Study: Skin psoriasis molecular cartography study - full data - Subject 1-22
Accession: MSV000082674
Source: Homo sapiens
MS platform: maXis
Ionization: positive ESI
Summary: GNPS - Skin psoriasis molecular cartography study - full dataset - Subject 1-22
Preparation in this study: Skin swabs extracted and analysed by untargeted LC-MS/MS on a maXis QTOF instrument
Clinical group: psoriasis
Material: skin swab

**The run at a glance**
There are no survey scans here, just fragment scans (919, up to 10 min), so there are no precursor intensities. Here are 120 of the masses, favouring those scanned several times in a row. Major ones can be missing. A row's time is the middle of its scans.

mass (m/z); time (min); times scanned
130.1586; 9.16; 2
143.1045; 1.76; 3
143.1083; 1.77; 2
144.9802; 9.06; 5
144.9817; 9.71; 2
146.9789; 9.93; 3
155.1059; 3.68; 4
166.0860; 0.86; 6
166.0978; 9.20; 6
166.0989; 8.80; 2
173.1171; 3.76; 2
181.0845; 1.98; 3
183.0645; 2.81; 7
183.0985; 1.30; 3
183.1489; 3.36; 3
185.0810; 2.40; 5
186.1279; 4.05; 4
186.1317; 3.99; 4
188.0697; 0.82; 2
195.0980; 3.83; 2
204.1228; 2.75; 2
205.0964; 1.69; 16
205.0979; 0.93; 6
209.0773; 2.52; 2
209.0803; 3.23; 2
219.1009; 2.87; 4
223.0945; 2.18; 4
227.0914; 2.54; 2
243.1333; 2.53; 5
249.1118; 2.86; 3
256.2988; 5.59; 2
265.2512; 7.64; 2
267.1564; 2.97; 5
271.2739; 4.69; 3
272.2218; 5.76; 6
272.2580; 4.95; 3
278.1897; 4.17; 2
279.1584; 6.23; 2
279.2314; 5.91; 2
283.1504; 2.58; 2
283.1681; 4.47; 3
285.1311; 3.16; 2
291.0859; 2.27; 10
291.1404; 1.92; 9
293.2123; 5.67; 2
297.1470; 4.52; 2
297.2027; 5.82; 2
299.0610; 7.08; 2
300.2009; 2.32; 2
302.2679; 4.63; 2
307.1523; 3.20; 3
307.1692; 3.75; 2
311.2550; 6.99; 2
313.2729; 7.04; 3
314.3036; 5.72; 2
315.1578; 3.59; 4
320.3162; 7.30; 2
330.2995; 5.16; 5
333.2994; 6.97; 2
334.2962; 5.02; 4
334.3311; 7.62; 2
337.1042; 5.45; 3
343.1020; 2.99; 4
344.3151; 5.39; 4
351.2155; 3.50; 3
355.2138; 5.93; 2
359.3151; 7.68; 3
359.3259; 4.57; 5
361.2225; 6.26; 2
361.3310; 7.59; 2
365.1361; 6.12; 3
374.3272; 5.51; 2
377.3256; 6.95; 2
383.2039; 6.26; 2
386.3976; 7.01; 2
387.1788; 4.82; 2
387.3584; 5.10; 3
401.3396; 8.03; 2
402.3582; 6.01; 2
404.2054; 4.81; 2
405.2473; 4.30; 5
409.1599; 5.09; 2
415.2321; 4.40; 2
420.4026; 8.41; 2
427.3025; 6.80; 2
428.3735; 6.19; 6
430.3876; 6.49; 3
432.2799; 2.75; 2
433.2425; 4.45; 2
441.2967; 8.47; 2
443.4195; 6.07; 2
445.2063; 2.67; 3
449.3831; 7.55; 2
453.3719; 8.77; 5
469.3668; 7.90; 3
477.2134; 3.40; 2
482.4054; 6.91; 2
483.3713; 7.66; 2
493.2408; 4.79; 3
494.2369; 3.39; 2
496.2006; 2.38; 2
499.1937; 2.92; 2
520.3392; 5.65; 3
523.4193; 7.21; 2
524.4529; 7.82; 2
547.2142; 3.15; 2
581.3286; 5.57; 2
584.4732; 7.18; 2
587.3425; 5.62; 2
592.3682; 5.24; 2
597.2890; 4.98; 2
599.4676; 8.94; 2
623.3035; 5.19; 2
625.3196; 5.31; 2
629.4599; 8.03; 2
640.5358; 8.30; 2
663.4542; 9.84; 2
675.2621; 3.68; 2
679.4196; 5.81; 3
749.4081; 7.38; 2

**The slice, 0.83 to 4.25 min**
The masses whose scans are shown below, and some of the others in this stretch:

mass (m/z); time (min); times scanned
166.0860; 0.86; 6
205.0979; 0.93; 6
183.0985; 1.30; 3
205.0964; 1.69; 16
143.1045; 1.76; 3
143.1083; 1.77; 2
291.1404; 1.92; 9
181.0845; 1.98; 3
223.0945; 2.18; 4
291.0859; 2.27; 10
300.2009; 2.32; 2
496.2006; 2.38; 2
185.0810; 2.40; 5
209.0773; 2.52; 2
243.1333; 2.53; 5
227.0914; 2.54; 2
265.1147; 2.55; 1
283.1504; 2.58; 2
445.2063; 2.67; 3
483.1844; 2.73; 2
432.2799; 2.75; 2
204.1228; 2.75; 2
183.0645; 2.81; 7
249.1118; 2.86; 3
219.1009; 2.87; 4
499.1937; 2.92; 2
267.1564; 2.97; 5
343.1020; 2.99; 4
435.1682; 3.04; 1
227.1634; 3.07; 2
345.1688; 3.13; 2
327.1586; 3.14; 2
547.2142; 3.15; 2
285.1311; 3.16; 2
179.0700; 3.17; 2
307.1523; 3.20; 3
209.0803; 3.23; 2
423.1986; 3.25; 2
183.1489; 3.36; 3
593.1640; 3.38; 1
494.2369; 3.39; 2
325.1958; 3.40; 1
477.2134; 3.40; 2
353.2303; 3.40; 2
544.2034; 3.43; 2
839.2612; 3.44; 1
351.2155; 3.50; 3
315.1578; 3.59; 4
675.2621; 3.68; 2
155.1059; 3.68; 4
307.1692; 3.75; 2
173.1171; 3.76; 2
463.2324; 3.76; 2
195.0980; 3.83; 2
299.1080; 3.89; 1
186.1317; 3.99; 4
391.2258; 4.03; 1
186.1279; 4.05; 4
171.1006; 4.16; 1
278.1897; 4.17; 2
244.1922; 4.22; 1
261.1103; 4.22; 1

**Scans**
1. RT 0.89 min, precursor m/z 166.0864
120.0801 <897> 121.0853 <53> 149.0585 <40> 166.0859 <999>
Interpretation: Ion formula C9H12NO2+; adduct and structure open. Estimated probability 1.00. Class: Carboxylic acids and derivatives.
Fragment ions: m/z 166.0859 C9H12NO2+ (precursor) | m/z 149.0585 C9H9O2+ | m/z 120.0801 C8H10N+

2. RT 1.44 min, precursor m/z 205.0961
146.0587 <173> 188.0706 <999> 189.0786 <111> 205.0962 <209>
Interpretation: Neutral formula C11H12N2O2 ([M+H]+); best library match Tryptophan, SMILES NC(Cc1c[nH]c2ccccc12)C(=O)O. (Organoheterocyclic compounds / Indoles and derivatives).
Fragment ions: m/z 205.0962 C11H13N2O2+ (precursor) | m/z 188.0706 C11H10NO2+ | m/z 146.0587 C9H8NO+

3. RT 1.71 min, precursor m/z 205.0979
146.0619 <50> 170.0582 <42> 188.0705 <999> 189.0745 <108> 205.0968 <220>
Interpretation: [M+H]+ of Tryptophan (C11H12N2O2); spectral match. C(=O)(O)C(N)Cc1c[nH]c2ccccc12 Ambiguous: O=C(O)CNCc1c[nH]c2ccccc12 fits too. (Organoheterocyclic compounds / Indoles and derivatives).
Fragment ions: m/z 205.0968 C11H13N2O2+ (precursor) | m/z 188.0705 C11H10NO2+

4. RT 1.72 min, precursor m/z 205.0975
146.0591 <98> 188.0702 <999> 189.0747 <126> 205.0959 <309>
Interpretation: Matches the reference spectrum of Tryptophan. Formula C11H12N2O2, ion [M+H]+, structure NC(Cc1c[nH]c2ccccc12)C(=O)O. Alternative with the same formula: O=C(O)CNCc1c[nH]c2ccccc12. (Organoheterocyclic compounds / Indoles and derivatives).
Fragment ions: m/z 205.0959 C11H13N2O2+ (precursor) | m/z 188.0702 C11H10NO2+ | m/z 146.0591 C9H8NO+

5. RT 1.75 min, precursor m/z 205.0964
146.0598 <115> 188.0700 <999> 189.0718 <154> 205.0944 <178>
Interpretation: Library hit: Tryptophan; C11H12N2O2; [M+H]+; NC(Cc1c[nH]c2ccccc12)C(=O)O. The spectrum does not separate it from O=C(O)CNCc1c[nH]c2ccccc12. Belongs to Indoles and derivatives.
Fragment ions: m/z 188.0700 C11H10NO2+ | m/z 146.0598 C9H8NO+

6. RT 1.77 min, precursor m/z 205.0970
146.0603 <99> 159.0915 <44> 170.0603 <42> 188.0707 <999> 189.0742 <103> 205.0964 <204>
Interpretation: Neutral formula C11H12N2O2 ([M+H]+); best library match Tryptophan, SMILES NC(Cc1c[nH]c2ccccc12)C(=O)O. Could also be O=C(O)CNCc1c[nH]c2ccccc12. (Indoles and derivatives).
Fragment ions: m/z 205.0964 C11H13N2O2+ (precursor) | m/z 188.0707 C11H10NO2+ | m/z 170.0603 C11H8NO+ | m/z 159.0915 C10H11N2+ | m/z 146.0603 C9H8NO+

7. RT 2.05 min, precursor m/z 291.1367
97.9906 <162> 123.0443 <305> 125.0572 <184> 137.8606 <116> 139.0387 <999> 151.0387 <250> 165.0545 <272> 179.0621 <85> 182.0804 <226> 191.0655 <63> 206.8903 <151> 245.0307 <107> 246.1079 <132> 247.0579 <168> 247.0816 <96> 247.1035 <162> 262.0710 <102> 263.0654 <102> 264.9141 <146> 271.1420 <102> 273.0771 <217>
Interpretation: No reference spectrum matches. Candidate ion formulas, none certain: C12H23N2O4S+, score 0.11.

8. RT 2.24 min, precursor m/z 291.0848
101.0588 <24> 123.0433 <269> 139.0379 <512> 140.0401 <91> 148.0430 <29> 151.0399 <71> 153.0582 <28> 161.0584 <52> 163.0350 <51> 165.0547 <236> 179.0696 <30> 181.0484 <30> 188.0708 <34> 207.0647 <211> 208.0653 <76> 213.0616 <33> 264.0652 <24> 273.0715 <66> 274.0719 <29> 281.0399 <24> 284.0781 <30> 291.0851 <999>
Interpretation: Formula C15H14O6, ion [M+H]+. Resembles epicatechin (Oc1cc(O)c2c(c1)OC(c1ccc(O)c(O)c1)C(O)C2) but not peak for peak; possibly an isomer. Alternative with the same formula: 3`,4,4`,5,7-Pentahydroxyflavan (Oc1cc(O)c2c(c1)OC(c1ccc(O)c(O)c1)CC2O). (Phenylpropanoids and polyketides / Flavonoids).
Fragment ions: m/z 291.0851 C15H15O6+ (precursor) | m/z 207.0647 C11H11O4+ | m/z 181.0484 C9H9O4+ | m/z 179.0696 C10H11O3+ | m/z 165.0547 C9H9O3+ | m/z 161.0584 C10H9O2+ | m/z 151.0399 C8H7O3+ | m/z 139.0379 C7H7O3+ | m/z 123.0433 C7H7O2+

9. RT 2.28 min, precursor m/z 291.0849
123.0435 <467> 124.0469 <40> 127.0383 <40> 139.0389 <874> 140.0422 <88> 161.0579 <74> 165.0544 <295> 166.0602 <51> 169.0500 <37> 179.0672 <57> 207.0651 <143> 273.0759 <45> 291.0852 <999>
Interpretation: Level 2: epicatechin | C15H14O6 | [M+H]+ | Oc1cc(O)c2c(c1)OC(c1ccc(O)c(O)c1)C(O)C2 Ambiguous: 3`,4,4`,5,7-Pentahydroxyflavan (Oc1cc(O)c2c(c1)OC(c1ccc(O)c(O)c1)CC2O) fits too. (Phenylpropanoids and polyketides / Flavonoids).
Fragment ions: m/z 291.0852 C15H15O6+ (precursor) | m/z 273.0759 C15H13O5+ | m/z 207.0651 C11H11O4+ | m/z 169.0500 C8H9O4+ | m/z 165.0544 C9H9O3+ | m/z 139.0389 C7H7O3+ | m/z 127.0383 C6H7O3+ | m/z 123.0435 C7H7O2+

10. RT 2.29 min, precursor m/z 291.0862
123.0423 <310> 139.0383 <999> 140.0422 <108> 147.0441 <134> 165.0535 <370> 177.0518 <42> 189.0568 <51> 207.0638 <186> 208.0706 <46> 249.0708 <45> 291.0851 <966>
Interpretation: epicatechin, C15H14O6, [M+H]+, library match (level 2). SMILES Oc1cc(O)c2c(c1)OC(c1ccc(O)c(O)c1)C(O)C2 The isomer 3`,4,4`,5,7-Pentahydroxyflavan (Oc1cc(O)c2c(c1)OC(c1ccc(O)c(O)c1)CC2O) fits about as well. Class: Phenylpropanoids and polyketides / Flavonoids.
Fragment ions: m/z 291.0851 C15H15O6+ (precursor) | m/z 207.0638 C11H11O4+ | m/z 165.0535 C9H9O3+ | m/z 147.0441 C9H7O2+ | m/z 139.0383 C7H7O3+

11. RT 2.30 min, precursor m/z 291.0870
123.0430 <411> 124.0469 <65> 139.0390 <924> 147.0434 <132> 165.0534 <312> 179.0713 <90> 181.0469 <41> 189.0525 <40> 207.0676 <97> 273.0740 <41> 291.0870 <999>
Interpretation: Level 2: epicatechin | C15H14O6 | [M+H]+ | Oc1cc(O)c2c(c1)OC(c1ccc(O)c(O)c1)C(O)C2 The spectrum does not separate it from 3`,4,4`,5,7-Pentahydroxyflavan (Oc1cc(O)c2c(c1)OC(c1ccc(O)c(O)c1)CC2O). Belongs to Phenylpropanoids and polyketides / Flavonoids.
Fragment ions: m/z 291.0870 C15H15O6+ (precursor) | m/z 273.0740 C15H13O5+ | m/z 179.0713 C10H11O3+ | m/z 165.0534 C9H9O3+ | m/z 147.0434 C9H7O2+ | m/z 139.0390 C7H7O3+ | m/z 123.0430 C7H7O2+

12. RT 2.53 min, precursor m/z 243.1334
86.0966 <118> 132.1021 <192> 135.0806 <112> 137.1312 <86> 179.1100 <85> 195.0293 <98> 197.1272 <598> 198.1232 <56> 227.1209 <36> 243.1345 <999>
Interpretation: C11H19N2O4+; most likely C11H18N2O4 as [M+H]+. No structure assigned. Estimated probability 0.93. Class: Carboxylic acids and derivatives.
Fragment ions: m/z 243.1345 C11H19N2O4+ (precursor) | m/z 197.1272 C10H17N2O2+ | m/z 137.1312 C10H17+ | m/z 135.0806 C9H11O+ | m/z 132.1021 C6H14NO2+ | m/z 86.0966 C5H12N+
Possible structures for C11H18N2O4 [M+H]+ (probability): Pyroglutamylleucine, CC(C)CC(NC(=O)C1CCC(=O)N1)C(=O)O, p=0.44 | PyroglutamylIsoleucine, CCC(C)C(NC(=O)C1CCC(=O)N1)C(=O)O, p=0.17 | not listed, p=0.39

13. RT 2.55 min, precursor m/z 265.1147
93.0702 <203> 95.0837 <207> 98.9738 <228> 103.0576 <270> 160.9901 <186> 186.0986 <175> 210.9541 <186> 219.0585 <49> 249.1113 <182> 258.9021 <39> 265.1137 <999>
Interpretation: Elutes with scan 12, and together they fit one molecule, C11H18N2O4, as [M+H]+ there and [M+Na]+ here. That would make the ion C11H18N2NaO4+.

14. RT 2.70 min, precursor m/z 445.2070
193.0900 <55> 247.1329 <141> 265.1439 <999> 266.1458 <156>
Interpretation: [M+H]+ of C21H32O10; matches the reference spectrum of CC(C=CC1(O)C2(C)COC1(C)CC(OC1OC(CO)C(O)C(O)C1O)C2)=CC(=O)O. Regioisomers cannot be ruled out by MS2. (Lipids and lipid-like molecules / Prenol lipids).
Fragment ions: m/z 265.1439 C15H21O4+ | m/z 247.1329 C15H19O3+

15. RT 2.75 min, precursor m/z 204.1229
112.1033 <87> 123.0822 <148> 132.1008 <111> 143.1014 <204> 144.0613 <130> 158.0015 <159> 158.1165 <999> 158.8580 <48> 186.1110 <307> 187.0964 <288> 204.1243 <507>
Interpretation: Ion formula C9H18NO4+; adduct and structure open. Estimated probability 1.00.
Fragment ions: m/z 204.1243 C9H18NO4+ (precursor) | m/z 187.0964 C9H15O4+ | m/z 186.1110 C9H16NO3+ | m/z 158.1165 C8H16NO2+ | m/z 132.1008 C6H14NO2+

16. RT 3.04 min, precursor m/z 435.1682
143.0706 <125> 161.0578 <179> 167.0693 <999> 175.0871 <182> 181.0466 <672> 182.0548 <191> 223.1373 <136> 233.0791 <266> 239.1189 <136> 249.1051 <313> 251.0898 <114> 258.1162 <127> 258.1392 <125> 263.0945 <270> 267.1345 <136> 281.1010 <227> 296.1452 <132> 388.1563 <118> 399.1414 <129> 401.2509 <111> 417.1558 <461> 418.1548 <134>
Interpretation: Ion formula probably C22H27O9+. A better scan would help confirm this. Much of the strong signal is not assigned to this ion.

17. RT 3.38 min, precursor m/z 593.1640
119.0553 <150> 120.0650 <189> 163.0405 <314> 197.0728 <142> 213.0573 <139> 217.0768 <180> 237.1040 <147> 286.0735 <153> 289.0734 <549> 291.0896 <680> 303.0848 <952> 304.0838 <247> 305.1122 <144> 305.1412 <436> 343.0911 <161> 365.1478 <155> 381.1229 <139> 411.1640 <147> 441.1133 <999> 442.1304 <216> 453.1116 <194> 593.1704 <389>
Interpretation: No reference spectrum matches. No confident formula. Low-mass fragments fit 120.0650 C4H10NO3+.

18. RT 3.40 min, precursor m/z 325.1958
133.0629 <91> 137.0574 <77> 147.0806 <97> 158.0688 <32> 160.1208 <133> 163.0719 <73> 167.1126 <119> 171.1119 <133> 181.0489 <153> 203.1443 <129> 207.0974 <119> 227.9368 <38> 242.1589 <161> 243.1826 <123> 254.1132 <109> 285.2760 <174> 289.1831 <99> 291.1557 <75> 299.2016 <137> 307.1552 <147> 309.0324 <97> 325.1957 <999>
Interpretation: Ion formula probably C16H30NaO5+. A better scan would help confirm this.

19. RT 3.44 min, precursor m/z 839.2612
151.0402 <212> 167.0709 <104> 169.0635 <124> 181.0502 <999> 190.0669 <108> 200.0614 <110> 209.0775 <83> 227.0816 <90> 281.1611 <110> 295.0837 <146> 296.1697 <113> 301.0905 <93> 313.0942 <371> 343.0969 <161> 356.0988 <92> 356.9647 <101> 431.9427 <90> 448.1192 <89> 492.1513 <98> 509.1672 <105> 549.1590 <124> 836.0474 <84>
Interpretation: C38H47O21+; most likely C38H46O21 as [M+H]+. No structure assigned. Estimated probability 0.90. Class: Tannins. A better scan would help confirm this.
Fragment ions: m/z 549.1590 C26H29O13+ | m/z 343.0969 C22H15O4+ | m/z 301.0905 C13H17O8+ | m/z 281.1611 C12H25O7+ | m/z 181.0502 C9H9O4+ | m/z 169.0635 C12H9O+ | m/z 167.0709 C9H11O3+

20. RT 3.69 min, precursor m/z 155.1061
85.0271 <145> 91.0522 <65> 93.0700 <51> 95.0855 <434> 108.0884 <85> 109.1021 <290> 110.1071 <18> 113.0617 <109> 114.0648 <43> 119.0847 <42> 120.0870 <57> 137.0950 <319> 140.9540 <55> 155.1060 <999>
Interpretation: C9H15O2+; most likely C9H14O2 as [M+H]+. No structure assigned. Estimated probability 0.86.
Fragment ions: m/z 155.1060 C9H15O2+ (precursor) | m/z 137.0950 C9H13O+ | m/z 119.0847 C9H11+ | m/z 109.1021 C8H13+ | m/z 95.0855 C7H11+ | m/z 93.0700 C7H9+ | m/z 85.0271 C4H5O2+
Possible structures for C9H14O2 [M+H]+ (probability): 5-pent-1-enyloxolan-2-one, CCCC=CC1CCC(=O)O1, p=0.13 | 5-(3-methylbut-1-enyl)oxolan-2-one, CC(C)C=CC1CCC(=O)O1, p=0.04 | not listed, p=0.83

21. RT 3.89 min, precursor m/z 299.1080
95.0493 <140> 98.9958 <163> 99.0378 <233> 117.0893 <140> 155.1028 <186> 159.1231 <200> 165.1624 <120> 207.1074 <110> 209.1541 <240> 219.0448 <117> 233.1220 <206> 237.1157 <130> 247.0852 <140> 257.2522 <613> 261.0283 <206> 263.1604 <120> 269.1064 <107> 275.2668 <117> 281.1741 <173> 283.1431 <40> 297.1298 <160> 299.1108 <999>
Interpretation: Ion formula probably C12H20NaO7+. Another ion of the same compound would help confirm this. Much of the strong signal is not assigned to this ion.

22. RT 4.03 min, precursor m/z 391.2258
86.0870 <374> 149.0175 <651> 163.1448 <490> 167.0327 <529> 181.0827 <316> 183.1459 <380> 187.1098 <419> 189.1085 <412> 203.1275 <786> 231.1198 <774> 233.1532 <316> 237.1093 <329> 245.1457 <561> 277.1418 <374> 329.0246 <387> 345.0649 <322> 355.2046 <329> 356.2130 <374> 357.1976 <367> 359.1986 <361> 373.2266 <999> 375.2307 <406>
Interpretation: Ion formula probably C20H33F2O5+. A better scan would help confirm this.

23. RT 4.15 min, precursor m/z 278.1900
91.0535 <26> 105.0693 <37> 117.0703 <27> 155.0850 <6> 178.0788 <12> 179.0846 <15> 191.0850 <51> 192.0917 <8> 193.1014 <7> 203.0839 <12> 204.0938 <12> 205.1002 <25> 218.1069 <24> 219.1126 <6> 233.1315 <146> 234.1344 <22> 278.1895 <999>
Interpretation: Ion formula C20H24N+; adduct and structure open. Estimated probability 1.00. Class: Dibenzocycloheptenes.
Fragment ions: m/z 278.1895 C20H24N+ (precursor) | m/z 233.1315 C18H17+ | m/z 205.1002 C16H13+ | m/z 193.1014 C15H13+ | m/z 191.0850 C15H11+ | m/z 179.0846 C14H11+ | m/z 155.0850 C12H11+ | m/z 117.0703 C9H9+ | m/z 105.0693 C8H9+ | m/z 91.0535 C7H7+

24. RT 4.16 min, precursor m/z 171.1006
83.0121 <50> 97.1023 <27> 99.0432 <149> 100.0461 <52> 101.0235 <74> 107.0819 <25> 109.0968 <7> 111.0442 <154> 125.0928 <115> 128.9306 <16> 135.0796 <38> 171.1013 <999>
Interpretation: C9H15O3+; most likely C9H14O3 as [M+H]+. No structure assigned. Estimated probability 0.78.
Fragment ions: m/z 171.1013 C9H15O3+ (precursor) | m/z 135.0796 C9H11O+ | m/z 111.0442 C6H7O2+ | m/z 101.0235 C4H5O3+ | m/z 99.0432 C5H7O2+ | m/z 97.1023 C7H13+ | m/z 83.0121 C4H3O2+

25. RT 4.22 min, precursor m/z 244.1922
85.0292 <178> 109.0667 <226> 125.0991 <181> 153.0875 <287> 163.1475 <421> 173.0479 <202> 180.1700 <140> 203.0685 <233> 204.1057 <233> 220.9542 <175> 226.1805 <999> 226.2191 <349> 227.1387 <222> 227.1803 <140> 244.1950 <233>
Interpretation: Ion formula C13H26NO3+; adduct and structure open. A better scan would help confirm this.

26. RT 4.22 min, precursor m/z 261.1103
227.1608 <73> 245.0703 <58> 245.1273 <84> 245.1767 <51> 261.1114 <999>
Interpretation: Ion formula probably C13H18NaO4+. A better scan would help confirm this.

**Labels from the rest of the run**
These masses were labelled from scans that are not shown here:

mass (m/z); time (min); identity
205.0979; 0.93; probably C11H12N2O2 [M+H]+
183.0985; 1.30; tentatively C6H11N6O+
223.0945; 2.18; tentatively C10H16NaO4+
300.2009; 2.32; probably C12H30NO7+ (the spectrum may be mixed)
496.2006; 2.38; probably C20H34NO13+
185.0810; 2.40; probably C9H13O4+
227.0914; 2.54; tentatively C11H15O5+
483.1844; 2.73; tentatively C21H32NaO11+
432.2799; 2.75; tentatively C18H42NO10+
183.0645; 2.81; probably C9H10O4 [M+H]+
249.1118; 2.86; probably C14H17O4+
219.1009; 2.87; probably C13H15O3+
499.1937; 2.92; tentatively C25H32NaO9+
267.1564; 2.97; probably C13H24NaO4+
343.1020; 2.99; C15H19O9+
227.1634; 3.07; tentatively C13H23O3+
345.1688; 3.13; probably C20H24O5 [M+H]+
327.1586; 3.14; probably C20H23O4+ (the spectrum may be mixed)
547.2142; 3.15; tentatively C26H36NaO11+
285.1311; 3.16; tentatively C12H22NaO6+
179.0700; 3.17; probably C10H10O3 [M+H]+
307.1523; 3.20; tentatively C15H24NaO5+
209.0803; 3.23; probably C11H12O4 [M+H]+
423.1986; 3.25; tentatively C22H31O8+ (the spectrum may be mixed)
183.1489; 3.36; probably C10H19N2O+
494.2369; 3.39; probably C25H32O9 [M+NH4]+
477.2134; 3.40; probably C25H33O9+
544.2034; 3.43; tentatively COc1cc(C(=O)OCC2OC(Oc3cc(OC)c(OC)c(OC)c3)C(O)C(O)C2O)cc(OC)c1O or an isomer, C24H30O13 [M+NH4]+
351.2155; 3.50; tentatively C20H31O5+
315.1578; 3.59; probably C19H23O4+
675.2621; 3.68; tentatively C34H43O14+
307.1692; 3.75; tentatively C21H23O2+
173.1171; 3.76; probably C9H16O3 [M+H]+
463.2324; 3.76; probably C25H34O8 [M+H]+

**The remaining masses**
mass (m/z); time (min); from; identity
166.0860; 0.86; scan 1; C9H12NO2+
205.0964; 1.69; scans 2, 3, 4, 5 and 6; putatively Tryptophan, C11H12N2O2 [M+H]+
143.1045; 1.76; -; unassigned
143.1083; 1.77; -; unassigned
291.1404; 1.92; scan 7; unassigned
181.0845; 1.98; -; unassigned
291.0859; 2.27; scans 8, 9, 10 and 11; putatively epicatechin or an isomer, C15H14O6 [M+H]+
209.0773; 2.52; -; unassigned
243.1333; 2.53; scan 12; probably C11H18N2O4 [M+H]+
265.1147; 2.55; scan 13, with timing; probably [M+Na]+ of the molecule that gives 243.1333 (C11H18N2O4)
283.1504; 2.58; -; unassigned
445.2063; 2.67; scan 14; putatively CC(C=CC1(O)C2(C)COC1(C)CC(OC1OC(CO)C(O)C(O)C1O)C2)=CC(=O)O or an isomer, C21H32O10 [M+H]+
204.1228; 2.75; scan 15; C9H18NO4+
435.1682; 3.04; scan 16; tentatively C22H27O9+ (the spectrum may be mixed)
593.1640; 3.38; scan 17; unassigned
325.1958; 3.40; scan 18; tentatively C16H30NaO5+
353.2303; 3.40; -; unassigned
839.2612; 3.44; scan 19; probably C38H46O21 [M+H]+
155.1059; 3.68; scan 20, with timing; probably [M+H-H2O]+ of the molecule that gives 173.1171 (C9H16O3)
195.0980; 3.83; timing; probably [M+Na]+ of the molecule that gives 173.1171 (C9H16O3)
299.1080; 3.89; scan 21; tentatively C12H20NaO7+ (the spectrum may be mixed)
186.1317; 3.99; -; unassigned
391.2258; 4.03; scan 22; tentatively C20H33F2O5+
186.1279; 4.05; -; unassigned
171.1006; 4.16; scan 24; probably C9H14O3 [M+H]+
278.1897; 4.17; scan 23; C20H24N+
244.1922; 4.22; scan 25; probably C13H26NO3+
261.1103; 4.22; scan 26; tentatively C13H18NaO4+

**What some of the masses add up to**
- At 2.53 min, 2 masses probably come from one molecule, C11H18N2O4: 243.1333 [M+H]+ and 265.1147 [M+Na]+.
- At 3.76 min, 3 masses probably come from one molecule, C9H16O3: 173.1171 [M+H]+, 195.0980 [M+Na]+ and 155.1059 [M+H-H2O]+.